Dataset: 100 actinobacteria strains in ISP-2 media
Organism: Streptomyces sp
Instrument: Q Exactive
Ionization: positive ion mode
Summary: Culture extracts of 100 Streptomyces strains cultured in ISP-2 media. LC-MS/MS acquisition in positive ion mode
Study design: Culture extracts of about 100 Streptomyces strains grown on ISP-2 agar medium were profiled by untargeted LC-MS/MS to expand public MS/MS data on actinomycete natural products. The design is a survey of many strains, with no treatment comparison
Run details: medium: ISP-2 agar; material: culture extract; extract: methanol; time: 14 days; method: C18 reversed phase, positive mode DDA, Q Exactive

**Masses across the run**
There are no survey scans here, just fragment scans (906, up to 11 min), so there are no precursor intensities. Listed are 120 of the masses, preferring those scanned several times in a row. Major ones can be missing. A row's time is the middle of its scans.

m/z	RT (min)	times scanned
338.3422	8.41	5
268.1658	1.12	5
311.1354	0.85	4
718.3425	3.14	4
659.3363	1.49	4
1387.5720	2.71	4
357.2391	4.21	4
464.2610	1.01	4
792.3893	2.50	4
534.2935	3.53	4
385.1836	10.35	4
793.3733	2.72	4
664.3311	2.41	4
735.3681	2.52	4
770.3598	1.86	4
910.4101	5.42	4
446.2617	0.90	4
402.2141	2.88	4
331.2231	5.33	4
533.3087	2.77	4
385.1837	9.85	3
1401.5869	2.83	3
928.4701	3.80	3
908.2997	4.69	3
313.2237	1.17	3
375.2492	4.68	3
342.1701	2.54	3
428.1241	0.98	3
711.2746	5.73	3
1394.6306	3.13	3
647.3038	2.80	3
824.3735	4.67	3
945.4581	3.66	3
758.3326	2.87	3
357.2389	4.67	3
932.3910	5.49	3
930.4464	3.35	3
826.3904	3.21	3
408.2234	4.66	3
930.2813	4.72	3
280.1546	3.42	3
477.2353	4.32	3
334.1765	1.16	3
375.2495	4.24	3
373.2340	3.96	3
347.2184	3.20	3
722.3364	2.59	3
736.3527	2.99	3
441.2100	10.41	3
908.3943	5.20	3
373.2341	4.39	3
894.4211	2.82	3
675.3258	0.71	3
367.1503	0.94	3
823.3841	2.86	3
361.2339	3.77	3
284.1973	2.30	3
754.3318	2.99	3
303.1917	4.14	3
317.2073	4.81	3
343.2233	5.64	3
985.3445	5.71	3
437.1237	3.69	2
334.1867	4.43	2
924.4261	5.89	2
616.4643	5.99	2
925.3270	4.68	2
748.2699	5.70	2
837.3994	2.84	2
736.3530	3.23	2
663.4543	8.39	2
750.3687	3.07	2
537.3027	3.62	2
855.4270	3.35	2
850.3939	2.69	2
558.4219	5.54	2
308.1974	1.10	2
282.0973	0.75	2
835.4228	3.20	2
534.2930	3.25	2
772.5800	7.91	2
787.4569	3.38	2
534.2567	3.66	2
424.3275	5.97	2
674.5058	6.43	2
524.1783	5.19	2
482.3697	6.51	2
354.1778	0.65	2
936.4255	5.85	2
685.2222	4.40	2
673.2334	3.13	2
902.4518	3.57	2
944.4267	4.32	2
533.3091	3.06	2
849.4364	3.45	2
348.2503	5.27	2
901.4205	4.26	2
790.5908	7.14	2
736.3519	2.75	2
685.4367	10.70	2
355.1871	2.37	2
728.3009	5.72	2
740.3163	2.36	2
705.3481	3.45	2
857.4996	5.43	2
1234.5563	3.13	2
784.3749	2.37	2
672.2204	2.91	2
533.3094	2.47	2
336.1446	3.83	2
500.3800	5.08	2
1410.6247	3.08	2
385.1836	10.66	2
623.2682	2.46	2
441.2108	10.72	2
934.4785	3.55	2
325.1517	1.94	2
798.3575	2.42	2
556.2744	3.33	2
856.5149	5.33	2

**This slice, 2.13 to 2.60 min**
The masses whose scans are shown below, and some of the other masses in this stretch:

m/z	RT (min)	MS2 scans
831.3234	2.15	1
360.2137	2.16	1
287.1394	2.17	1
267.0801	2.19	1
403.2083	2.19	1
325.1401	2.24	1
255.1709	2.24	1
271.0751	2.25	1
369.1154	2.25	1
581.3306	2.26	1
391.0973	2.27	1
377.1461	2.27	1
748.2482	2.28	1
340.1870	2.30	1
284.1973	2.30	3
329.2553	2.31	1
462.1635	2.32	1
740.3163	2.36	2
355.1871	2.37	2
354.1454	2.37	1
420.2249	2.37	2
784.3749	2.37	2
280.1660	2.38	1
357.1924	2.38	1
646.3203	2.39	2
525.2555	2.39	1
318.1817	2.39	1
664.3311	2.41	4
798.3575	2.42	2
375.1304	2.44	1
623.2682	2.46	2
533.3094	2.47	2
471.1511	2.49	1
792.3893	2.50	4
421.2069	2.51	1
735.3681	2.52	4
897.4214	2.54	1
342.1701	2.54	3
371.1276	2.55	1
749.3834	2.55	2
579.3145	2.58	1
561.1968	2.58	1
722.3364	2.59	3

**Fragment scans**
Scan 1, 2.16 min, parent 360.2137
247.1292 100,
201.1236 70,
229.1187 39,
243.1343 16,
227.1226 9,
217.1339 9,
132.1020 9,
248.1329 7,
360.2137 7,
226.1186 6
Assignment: Likely formula C16H29N3O6 ([M+H]+, ion C16H30N3O6+). (p = 0.98).
Peak assignments:
- 132.1020 C6H14NO2+
- 201.1236 C9H17N2O3+
- 217.1339 C13H17N2O+
- 226.1186 C10H16N3O3+
- 227.1226 C7H19N2O6+
- 229.1187 C10H17N2O4+
- 243.1343 C11H19N2O4+
- 247.1292 C10H19N2O5+
- 360.2137 precursor

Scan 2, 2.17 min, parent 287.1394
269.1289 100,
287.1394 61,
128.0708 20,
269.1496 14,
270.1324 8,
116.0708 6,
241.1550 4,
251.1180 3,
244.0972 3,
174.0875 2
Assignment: Ion formula probably C16H19N2O3+. (p = 0.69).
Peak assignments:
- 116.0708 C5H10NO2+
- 128.0708 C6H10NO2+
- 269.1289 C16H17N2O2+
- 287.1394 precursor
Chance of each structure for C16H18N2O3 [M+H]+:
- OCC(O)C(O)CCc1nccc2c1[nH]c1ccccc12 (in silico): 0.12
- Epiisopiloturine, Cn1cnc(CC2COC(=O)C2C(O)c2ccccc2)c1: 0.05
- Pilosine, Cn1cncc1CC1COC(=O)C1C(O)c1ccccc1: 0.04
- not listed: 0.79

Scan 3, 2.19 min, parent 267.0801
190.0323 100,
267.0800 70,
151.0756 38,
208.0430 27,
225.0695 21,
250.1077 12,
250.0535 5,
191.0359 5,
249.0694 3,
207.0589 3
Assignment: Likely formula C12H14N2O3S ([M+H]+, ion C12H15N2O3S+). (p = 0.71).
Peak assignments:
- 151.0756 C9H11O2+
- 190.0323 C10H8NOS+
- 208.0430 C10H10NO2S+
- 225.0695 C10H13N2O2S+
- 250.0535 C12H12NO3S+
- 267.0800 precursor

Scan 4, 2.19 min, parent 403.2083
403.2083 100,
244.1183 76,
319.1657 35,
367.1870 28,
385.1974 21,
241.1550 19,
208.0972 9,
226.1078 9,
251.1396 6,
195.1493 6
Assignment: Likely formula C18H30N2O8 ([M+H]+, ion C18H31N2O8+). (p = 0.91).
Peak assignments:
- 195.1493 C11H19N2O+
- 208.0972 C11H14NO3+
- 226.1078 C11H16NO4+
- 241.1550 C12H21N2O3+
- 244.1183 C11H18NO5+
- 251.1396 C13H19N2O3+
- 319.1657 C17H23N2O4+
- 367.1870 C18H27N2O6+
- 385.1974 C18H29N2O7+
- 403.2083 precursor

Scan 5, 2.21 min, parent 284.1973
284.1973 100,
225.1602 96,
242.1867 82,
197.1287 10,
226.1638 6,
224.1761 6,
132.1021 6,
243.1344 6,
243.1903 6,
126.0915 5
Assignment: Likely formula C14H25N3O3 ([M+H]+, ion C14H26N3O3+). (p = 0.71).
Peak assignments:
- 126.0915 C7H12NO+
- 132.1021 C6H14NO2+
- 197.1287 C10H17N2O2+
- 224.1761 C12H22N3O+
- 225.1602 C12H21N2O2+
- 242.1867 C12H24N3O2+
- 284.1973 precursor
Chance of each structure for C14H25N3O3 [M+H]+:
- CC(=O)NCCCCC1NC(=O)C(CC(C)C)NC1=O (in silico): 0.13
- not listed: 0.87

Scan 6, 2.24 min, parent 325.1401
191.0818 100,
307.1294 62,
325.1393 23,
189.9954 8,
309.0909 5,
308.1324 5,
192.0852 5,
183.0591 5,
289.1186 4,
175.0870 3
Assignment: Tentatively Quinoxalinedione + 2Methyl +, Cc1cc2[nH]c(=O)c(=O)n(CC(O)C(O)C(O)CO)c2cc1C (C15H20N2O6, [M+H]+). (p = 0.57).
Peak assignments:
- 191.0818 C10H11N2O2+
- 289.1186 C15H17N2O4+
- 307.1294 C15H19N2O5+
- 325.1393 precursor
Chance of each structure for C15H20N2O6 [M+H]+:
- Quinoxalinedione + 2Methyl +, Cc1cc2[nH]c(=O)c(=O)n(CC(O)C(O)C(O)CO)c2cc1C: 0.57
- CC1NC(=O)c2ccccc2N(CC(O)C(O)C(O)CO)C1=O: 0.04
- Cc1cc2[nH]c(=O)c(=O)[nH]c2c(CC(O)C(O)C(O)CO)c1C: 0.04
- not listed: 0.35

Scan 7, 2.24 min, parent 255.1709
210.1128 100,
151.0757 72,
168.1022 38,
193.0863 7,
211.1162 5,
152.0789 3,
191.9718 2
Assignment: Likely formula C13H19NO3 ([M+NH4]+, ion C13H23N2O3+). (p = 0.84).
Peak assignments:
- 151.0757 C9H11O2+
- 168.1022 C9H14NO2+
- 210.1128 C11H16NO3+
Chance of each structure for C13H19NO3 [M+NH4]+:
- CCCC(=O)NCCc1ccc(O)c(OC)c1 (in silico): 0.15
- COc1cc(CCNC(=O)C(C)C)ccc1O (in silico): 0.06
- not listed: 0.79

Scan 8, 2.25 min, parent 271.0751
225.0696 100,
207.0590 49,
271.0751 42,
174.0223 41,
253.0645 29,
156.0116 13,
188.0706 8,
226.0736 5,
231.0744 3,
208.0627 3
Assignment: Likely formula C11H14N2O4S ([M+H]+, ion C11H15N2O4S+). (p = 0.99).
Peak assignments:
- 156.0116 C6H6NO2S+
- 174.0223 C6H8NO3S+
- 188.0706 C11H10NO2+
- 207.0590 C10H11N2OS+
- 225.0696 C10H13N2O2S+
- 253.0645 C11H13N2O3S+
- 271.0751 precursor
Chance of each structure for C11H14N2O4S [M+H]+:
- CC(O)c1nc(C(=O)N2CCCC2C(=O)O)cs1 (in silico): 0.19
- not listed: 0.81

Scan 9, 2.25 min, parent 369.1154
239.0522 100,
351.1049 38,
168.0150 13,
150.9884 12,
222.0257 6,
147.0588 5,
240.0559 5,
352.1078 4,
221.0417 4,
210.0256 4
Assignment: Formula candidates: C13H25N2O6S2+ 0.28. Losses from the precursor: H2O to 351.1049.

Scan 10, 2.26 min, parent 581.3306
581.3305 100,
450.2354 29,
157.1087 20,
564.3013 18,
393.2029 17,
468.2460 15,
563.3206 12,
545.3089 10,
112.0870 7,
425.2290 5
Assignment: Formula candidates: C30H46N4NaO6+ 0.57. Top candidate: [M+Na]+ of C30H46N4O6. Assuming C30H46N4NaO6+: fragments: 564.3013 C30H43N3NaO6+, 563.3206 C30H44N4NaO5+, 468.2460 C24H35N3NaO5+, 450.2354 C24H33N3NaO4+, 425.2290 C24H34NaO5+, 157.1087 C6H13N4O+, 112.0870 C5H10N3+. Losses from the precursor: H2O to 563.3206, 2 H2O to 545.3089.

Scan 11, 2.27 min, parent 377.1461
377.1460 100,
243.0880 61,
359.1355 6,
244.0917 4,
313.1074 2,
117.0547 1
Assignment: Likely Riboflavin, Cc1cc2nc3c(=O)[nH]c(=O)nc-3n(CC(O)C(O)C(O)CO)c2cc1C (C17H20N4O6, [M+H]+). (p = 0.90). Class: Pteridines and derivatives.
Peak assignments:
- 243.0880 C12H11N4O2+
- 359.1355 C17H19N4O5+
- 377.1460 precursor
Chance of each structure for C17H20N4O6 [M+H]+:
- Riboflavin, Cc1cc2nc3c(=O)[nH]c(=O)nc-3n(CC(O)C(O)C(O)CO)c2cc1C: 0.90
- not listed: 0.10

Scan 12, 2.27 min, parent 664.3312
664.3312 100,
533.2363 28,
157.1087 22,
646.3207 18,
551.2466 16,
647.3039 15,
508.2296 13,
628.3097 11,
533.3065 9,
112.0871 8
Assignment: Losses from the precursor: NH3 to 647.3039, H2O to 646.3207, 2 H2O to 628.3097.

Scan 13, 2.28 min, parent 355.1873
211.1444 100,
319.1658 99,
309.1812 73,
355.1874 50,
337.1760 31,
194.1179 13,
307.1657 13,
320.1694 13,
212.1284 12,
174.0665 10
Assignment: Likely formula C17H26N2O6 ([M+H]+, ion C17H27N2O6+). (p = 0.84).
Peak assignments:
- 194.1179 C11H16NO2+
- 211.1444 C11H19N2O2+
- 212.1284 C11H18NO3+
- 307.1657 C16H23N2O4+
- 309.1812 C16H25N2O4+
- 319.1658 C17H23N2O4+
- 337.1760 C17H25N2O5+
- 355.1874 precursor
Chance of each structure for C17H26N2O6 [M+H]+:
- CC(C)CC1C(=O)N2CCCC2C2(O)OC(C(=O)O)(C(C)C)C(=O)N12: 0.27
- not listed: 0.73

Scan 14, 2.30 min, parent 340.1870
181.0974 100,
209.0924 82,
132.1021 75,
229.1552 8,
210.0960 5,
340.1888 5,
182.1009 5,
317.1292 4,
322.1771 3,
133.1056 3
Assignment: Likely formula C16H25N3O5 ([M+H]+, ion C16H26N3O5+). (p = 0.93).
Peak assignments:
- 132.1021 C6H14NO2+
- 181.0974 C9H13N2O2+
- 209.0924 C10H13N2O3+
- 229.1552 C11H21N2O3+
- 340.1888 precursor
Chance of each structure for C16H25N3O5 [M+H]+:
- CCC(C)C(NC(=O)C1CCCN1C(=O)C1CCC(=O)N1)C(=O)O (in silico): 0.07
- CC(C)CC(NC(=O)C1CCCN1C(=O)C1CCC(=O)N1)C(=O)O (in silico): 0.04
- not listed: 0.89

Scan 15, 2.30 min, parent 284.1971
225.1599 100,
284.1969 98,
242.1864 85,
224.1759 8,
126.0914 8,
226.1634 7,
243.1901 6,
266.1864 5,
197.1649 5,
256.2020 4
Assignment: Ion formula C14H26N3O3+; adduct and structure open. (p = 0.99).
Peak assignments:
- 126.0914 C7H12NO+
- 197.1649 C11H21N2O+
- 224.1759 C12H22N3O+
- 225.1599 C12H21N2O2+
- 242.1864 C12H24N3O2+
- 256.2020 C13H26N3O2+
- 266.1864 C14H24N3O2+
- 284.1969 precursor

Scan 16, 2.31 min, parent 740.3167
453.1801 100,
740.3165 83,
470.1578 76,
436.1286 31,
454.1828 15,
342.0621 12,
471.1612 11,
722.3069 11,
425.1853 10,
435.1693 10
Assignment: Formula candidates: C41H46N3O10+ 0.12. Losses from the precursor: H2O to 722.3069.

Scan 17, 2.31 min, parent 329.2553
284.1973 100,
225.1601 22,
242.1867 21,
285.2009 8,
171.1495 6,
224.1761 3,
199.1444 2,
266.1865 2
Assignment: Ion formula probably C16H33N4O3+. (p = 0.51).
Peak assignments:
- 171.1495 C9H19N2O+
- 225.1601 C12H21N2O2+
- 242.1867 C12H24N3O2+
- 284.1973 C14H26N3O3+

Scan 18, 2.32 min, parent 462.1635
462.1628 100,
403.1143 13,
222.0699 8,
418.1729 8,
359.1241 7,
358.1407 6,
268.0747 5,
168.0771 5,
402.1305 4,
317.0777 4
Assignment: Formula candidates: C23H25N3NaO6+ 0.10. Losses from the precursor: CO2 to 418.1729.

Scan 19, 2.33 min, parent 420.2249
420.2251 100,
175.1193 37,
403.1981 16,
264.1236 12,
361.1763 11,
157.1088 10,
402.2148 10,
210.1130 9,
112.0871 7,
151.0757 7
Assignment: Likely formula C20H29N5O5 ([M+H]+, ion C20H30N5O5+). (p = 0.80). Class: Carboxylic acids and derivatives.
Peak assignments:
- 112.0871 C5H10N3+
- 151.0757 C9H11O2+
- 157.1088 C6H13N4O+
- 175.1193 C6H15N4O2+
- 210.1130 C11H16NO3+
- 264.1236 C14H18NO4+
- 361.1763 C19H25N2O5+
- 402.2148 C20H28N5O4+
- 403.1981 C20H27N4O5+
- 420.2251 precursor

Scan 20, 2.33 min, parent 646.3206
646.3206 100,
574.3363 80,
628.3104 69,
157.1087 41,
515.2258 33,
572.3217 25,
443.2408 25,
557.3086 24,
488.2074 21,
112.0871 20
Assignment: Losses from the precursor: H2O to 628.3104, C2H2O3 to 572.3217, C8H13NO5 to 443.2408.

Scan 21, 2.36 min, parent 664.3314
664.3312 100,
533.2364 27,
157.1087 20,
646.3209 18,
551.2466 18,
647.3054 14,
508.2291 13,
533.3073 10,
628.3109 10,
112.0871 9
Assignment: Losses from the precursor: NH3 to 647.3054, H2O to 646.3209, 2 H2O to 628.3109.

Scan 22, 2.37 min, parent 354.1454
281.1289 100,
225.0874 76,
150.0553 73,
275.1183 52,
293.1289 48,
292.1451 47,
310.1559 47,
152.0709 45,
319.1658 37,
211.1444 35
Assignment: Tentatively Cc1ncc(CO)c(C2NC(C(=O)O)Cc3c2[nH]c2ccccc32)c1O or a related isomer (C19H19N3O4, [M+H]+). (p = 0.51).
Peak assignments:
- 150.0553 C8H8NO2+
- 152.0709 C8H10NO2+
- 225.0874 C10H13N2O4+
- 275.1183 C18H15N2O+
- 281.1289 C17H17N2O2+
- 292.1451 C18H18N3O+
- 293.1289 C18H17N2O2+
- 310.1559 C18H20N3O2+
Chance of each structure for C19H19N3O4 [M+H]+:
- Cc1ncc(CO)c(C2NC(C(=O)O)Cc3c2[nH]c2ccccc32)c1O: 0.40
- Cc1ncc(CO)c(C=NC(Cc2c[nH]c3ccccc23)C(=O)O)c1O: 0.05
- O=C(O)C1=CC(=CC=NC(Cc2c[nH]c3ccccc23)C(=O)O)CCN1: 0.04
- not listed: 0.51

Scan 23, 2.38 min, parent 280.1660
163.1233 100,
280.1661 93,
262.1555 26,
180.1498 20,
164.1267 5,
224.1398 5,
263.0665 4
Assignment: Likely formula C14H21N3O3 ([M+H]+, ion C14H22N3O3+). (p = 0.80).
Peak assignments:
- 163.1233 C10H15N2+
- 180.1498 C10H18N3+
- 224.1398 C11H18N3O2+
- 262.1555 C14H20N3O2+
- 280.1661 precursor

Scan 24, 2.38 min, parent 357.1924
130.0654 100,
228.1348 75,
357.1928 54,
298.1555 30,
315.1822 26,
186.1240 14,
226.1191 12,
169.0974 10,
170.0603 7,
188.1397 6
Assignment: Likely formula C19H24N4O3 ([M+H]+, ion C19H25N4O3+). (p = 0.94).
Peak assignments:
- 130.0654 C9H8N+
- 169.0974 C8H13N2O2+
- 170.0603 C11H8NO+
- 186.1240 C8H16N3O2+
- 188.1397 C8H18N3O2+
- 226.1191 C10H16N3O3+
- 228.1348 C10H18N3O3+
- 298.1555 C17H20N3O2+
- 315.1822 C17H23N4O2+
- 357.1928 precursor
Chance of each structure for C19H24N4O3 [M+H]+:
- CC(=O)NCCCCC1NC(=O)C(Cc2c[nH]c3ccccc23)NC1=O (in silico): 0.16
- not listed: 0.84

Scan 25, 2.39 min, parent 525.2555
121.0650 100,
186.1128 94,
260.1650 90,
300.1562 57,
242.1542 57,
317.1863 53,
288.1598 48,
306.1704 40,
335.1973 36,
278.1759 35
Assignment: Formula candidates: C24H37N4O9+ 0.33. Low-mass fragments fit 121.0650 C8H9O+.

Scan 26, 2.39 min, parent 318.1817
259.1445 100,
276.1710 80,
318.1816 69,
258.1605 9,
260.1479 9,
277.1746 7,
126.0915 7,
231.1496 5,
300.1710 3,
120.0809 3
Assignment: Likely formula C17H23N3O3 ([M+H]+, ion C17H24N3O3+). (p = 0.98).
Peak assignments:
- 126.0915 C7H12NO+
- 231.1496 C14H19N2O+
- 258.1605 C15H20N3O+
- 259.1445 C15H19N2O2+
- 276.1710 C15H22N3O2+
- 318.1816 precursor
Chance of each structure for C17H23N3O3 [M+H]+:
- CC(=O)NCCCCC1NC(=O)C(Cc2ccccc2)NC1=O (in silico): 0.17
- not listed: 0.83

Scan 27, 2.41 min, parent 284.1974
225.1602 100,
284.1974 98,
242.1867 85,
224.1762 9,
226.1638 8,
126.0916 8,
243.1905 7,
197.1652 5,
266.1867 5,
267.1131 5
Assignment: Likely formula C14H25N3O3 ([M+H]+, ion C14H26N3O3+). (p = 0.72).
Peak assignments:
- 126.0916 C7H12NO+
- 197.1652 C11H21N2O+
- 224.1762 C12H22N3O+
- 225.1602 C12H21N2O2+
- 242.1867 C12H24N3O2+
- 266.1867 C14H24N3O2+
- 284.1974 precursor
Chance of each structure for C14H25N3O3 [M+H]+:
- CC(=O)NCCCCC1NC(=O)C(CC(C)C)NC1=O (in silico): 0.13
- not listed: 0.87

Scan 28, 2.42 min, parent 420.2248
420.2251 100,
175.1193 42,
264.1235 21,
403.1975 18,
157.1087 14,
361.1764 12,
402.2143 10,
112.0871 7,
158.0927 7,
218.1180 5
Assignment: Likely formula C20H29N5O5 ([M+H]+, ion C20H30N5O5+). (p = 0.82). Class: Carboxylic acids and derivatives.
Peak assignments:
- 112.0871 C5H10N3+
- 157.1087 C6H13N4O+
- 158.0927 C6H12N3O2+
- 175.1193 C6H15N4O2+
- 218.1180 C13H16NO2+
- 264.1235 C14H18NO4+
- 361.1764 C19H25N2O5+
- 402.2143 C20H28N5O4+
- 403.1975 C20H27N4O5+
- 420.2251 precursor

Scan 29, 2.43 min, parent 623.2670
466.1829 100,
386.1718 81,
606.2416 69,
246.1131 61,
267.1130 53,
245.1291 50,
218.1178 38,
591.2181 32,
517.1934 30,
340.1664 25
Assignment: Losses from the precursor: NH3 to 606.2416.

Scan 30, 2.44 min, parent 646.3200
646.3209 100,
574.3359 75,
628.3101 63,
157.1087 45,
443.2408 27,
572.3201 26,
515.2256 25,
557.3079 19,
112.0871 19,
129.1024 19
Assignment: Formula candidates: C30H44N7O9+ 0.12. Losses from the precursor: H2O to 628.3101, C2H2O3 to 572.3201, C8H13NO5 to 443.2408. Low-mass fragments fit 129.1024 C6H13N2O+.

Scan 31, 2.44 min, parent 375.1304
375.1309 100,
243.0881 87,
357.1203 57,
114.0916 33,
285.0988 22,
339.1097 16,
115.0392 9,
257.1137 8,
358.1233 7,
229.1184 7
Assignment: Ion formula probably C17H19N4O6+. (p = 0.70).
Peak assignments:
- 114.0916 C6H12NO+
- 115.0392 C5H7O3+
- 243.0881 C12H11N4O2+
- 285.0988 C14H13N4O3+
- 339.1097 C17H15N4O4+
- 357.1203 C17H17N4O5+
- 375.1309 precursor
Chance of each structure for C17H18N4O6 [M+H]+:
- Vitamin B2 aldehyde, Cc1cc2nc3c(=O)[nH]c(=O)nc-3n(CC(O)C(O)C(O)C=O)c2cc1C: 0.33
- Cc1cc2nc3c(=O)[nH]c(=O)nc-3n(CC3OC(O)C(O)C3O)c2cc1C: 0.13
- not listed: 0.54

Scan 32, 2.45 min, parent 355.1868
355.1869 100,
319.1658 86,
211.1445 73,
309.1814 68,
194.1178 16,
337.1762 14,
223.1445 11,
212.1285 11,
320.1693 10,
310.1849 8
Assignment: Tentatively CC(C)CC1C(=O)N2CCCC2C2(O)OC(C(=O)O)(C(C)C)C(=O)N12 or a related isomer (C17H26N2O6, [M+H]+). (p = 0.50).
Peak assignments:
- 194.1178 C11H16NO2+
- 211.1445 C11H19N2O2+
- 212.1285 C11H18NO3+
- 223.1445 C12H19N2O2+
- 309.1814 C16H25N2O4+
- 319.1658 C17H23N2O4+
- 337.1762 C17H25N2O5+
- 355.1869 precursor
Chance of each structure for C17H26N2O6 [M+H]+:
- CC(C)CC1C(=O)N2CCCC2C2(O)OC(C(=O)O)(C(C)C)C(=O)N12: 0.27
- not listed: 0.73

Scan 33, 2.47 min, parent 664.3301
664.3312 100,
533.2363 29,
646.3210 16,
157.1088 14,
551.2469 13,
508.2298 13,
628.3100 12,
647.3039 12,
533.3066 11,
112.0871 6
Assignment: Losses from the precursor: NH3 to 647.3039, H2O to 646.3210, 2 H2O to 628.3100.

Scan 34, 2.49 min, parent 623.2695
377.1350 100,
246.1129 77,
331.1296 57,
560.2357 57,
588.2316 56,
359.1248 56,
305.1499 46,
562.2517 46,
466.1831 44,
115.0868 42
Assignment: Losses from the precursor: H2O + NH3 to 588.2316. Low-mass fragments fit 115.0868 C5H11N2O+.

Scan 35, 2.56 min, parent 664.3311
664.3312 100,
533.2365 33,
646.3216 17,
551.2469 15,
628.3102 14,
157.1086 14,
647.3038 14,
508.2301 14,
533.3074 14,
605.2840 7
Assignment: Losses from the precursor: NH3 to 647.3038, H2O to 646.3216, 2 H2O to 628.3102.

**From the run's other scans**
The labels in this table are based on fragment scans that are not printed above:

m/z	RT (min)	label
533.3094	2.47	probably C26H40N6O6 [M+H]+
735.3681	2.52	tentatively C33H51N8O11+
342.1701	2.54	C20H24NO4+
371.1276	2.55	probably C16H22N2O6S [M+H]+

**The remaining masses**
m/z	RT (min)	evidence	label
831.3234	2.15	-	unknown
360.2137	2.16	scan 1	probably C16H29N3O6 [M+H]+
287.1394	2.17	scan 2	tentatively C16H19N2O3+
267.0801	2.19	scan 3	probably C12H14N2O3S [M+H]+
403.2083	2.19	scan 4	probably C18H30N2O8 [M+H]+
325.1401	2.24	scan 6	tentatively Quinoxalinedione + 2Methyl +, C15H20N2O6 [M+H]+
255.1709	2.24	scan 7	probably C13H19NO3 [M+NH4]+
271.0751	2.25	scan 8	probably C11H14N2O4S [M+H]+
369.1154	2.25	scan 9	unknown
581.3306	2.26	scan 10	unknown
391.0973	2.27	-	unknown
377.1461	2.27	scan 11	likely Riboflavin, C17H20N4O6 [M+H]+
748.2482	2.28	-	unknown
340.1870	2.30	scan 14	probably C16H25N3O5 [M+H]+
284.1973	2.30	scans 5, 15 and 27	probably C14H25N3O3 [M+H]+
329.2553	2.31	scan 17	tentatively C16H33N4O3+
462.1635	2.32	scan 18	unknown
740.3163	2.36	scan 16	unknown
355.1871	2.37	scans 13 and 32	tentatively CC(C)CC1C(=O)N2CCCC2C2(O)OC(C(=O)O)(C(C)C)C(=O)N12 or an isomer, C17H26N2O6 [M+H]+
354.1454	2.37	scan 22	tentatively Cc1ncc(CO)c(C2NC(C(=O)O)Cc3c2[nH]c2ccccc32)c1O or an isomer, C19H19N3O4 [M+H]+
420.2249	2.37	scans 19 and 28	probably C20H29N5O5 [M+H]+
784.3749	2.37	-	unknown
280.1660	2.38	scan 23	probably C14H21N3O3 [M+H]+
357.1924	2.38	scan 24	probably C19H24N4O3 [M+H]+
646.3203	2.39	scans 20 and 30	unknown
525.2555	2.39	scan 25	unknown
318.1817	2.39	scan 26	probably C17H23N3O3 [M+H]+
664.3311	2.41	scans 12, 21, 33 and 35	unknown
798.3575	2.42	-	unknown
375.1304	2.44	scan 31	tentatively C17H19N4O6+
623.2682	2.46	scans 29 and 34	unknown
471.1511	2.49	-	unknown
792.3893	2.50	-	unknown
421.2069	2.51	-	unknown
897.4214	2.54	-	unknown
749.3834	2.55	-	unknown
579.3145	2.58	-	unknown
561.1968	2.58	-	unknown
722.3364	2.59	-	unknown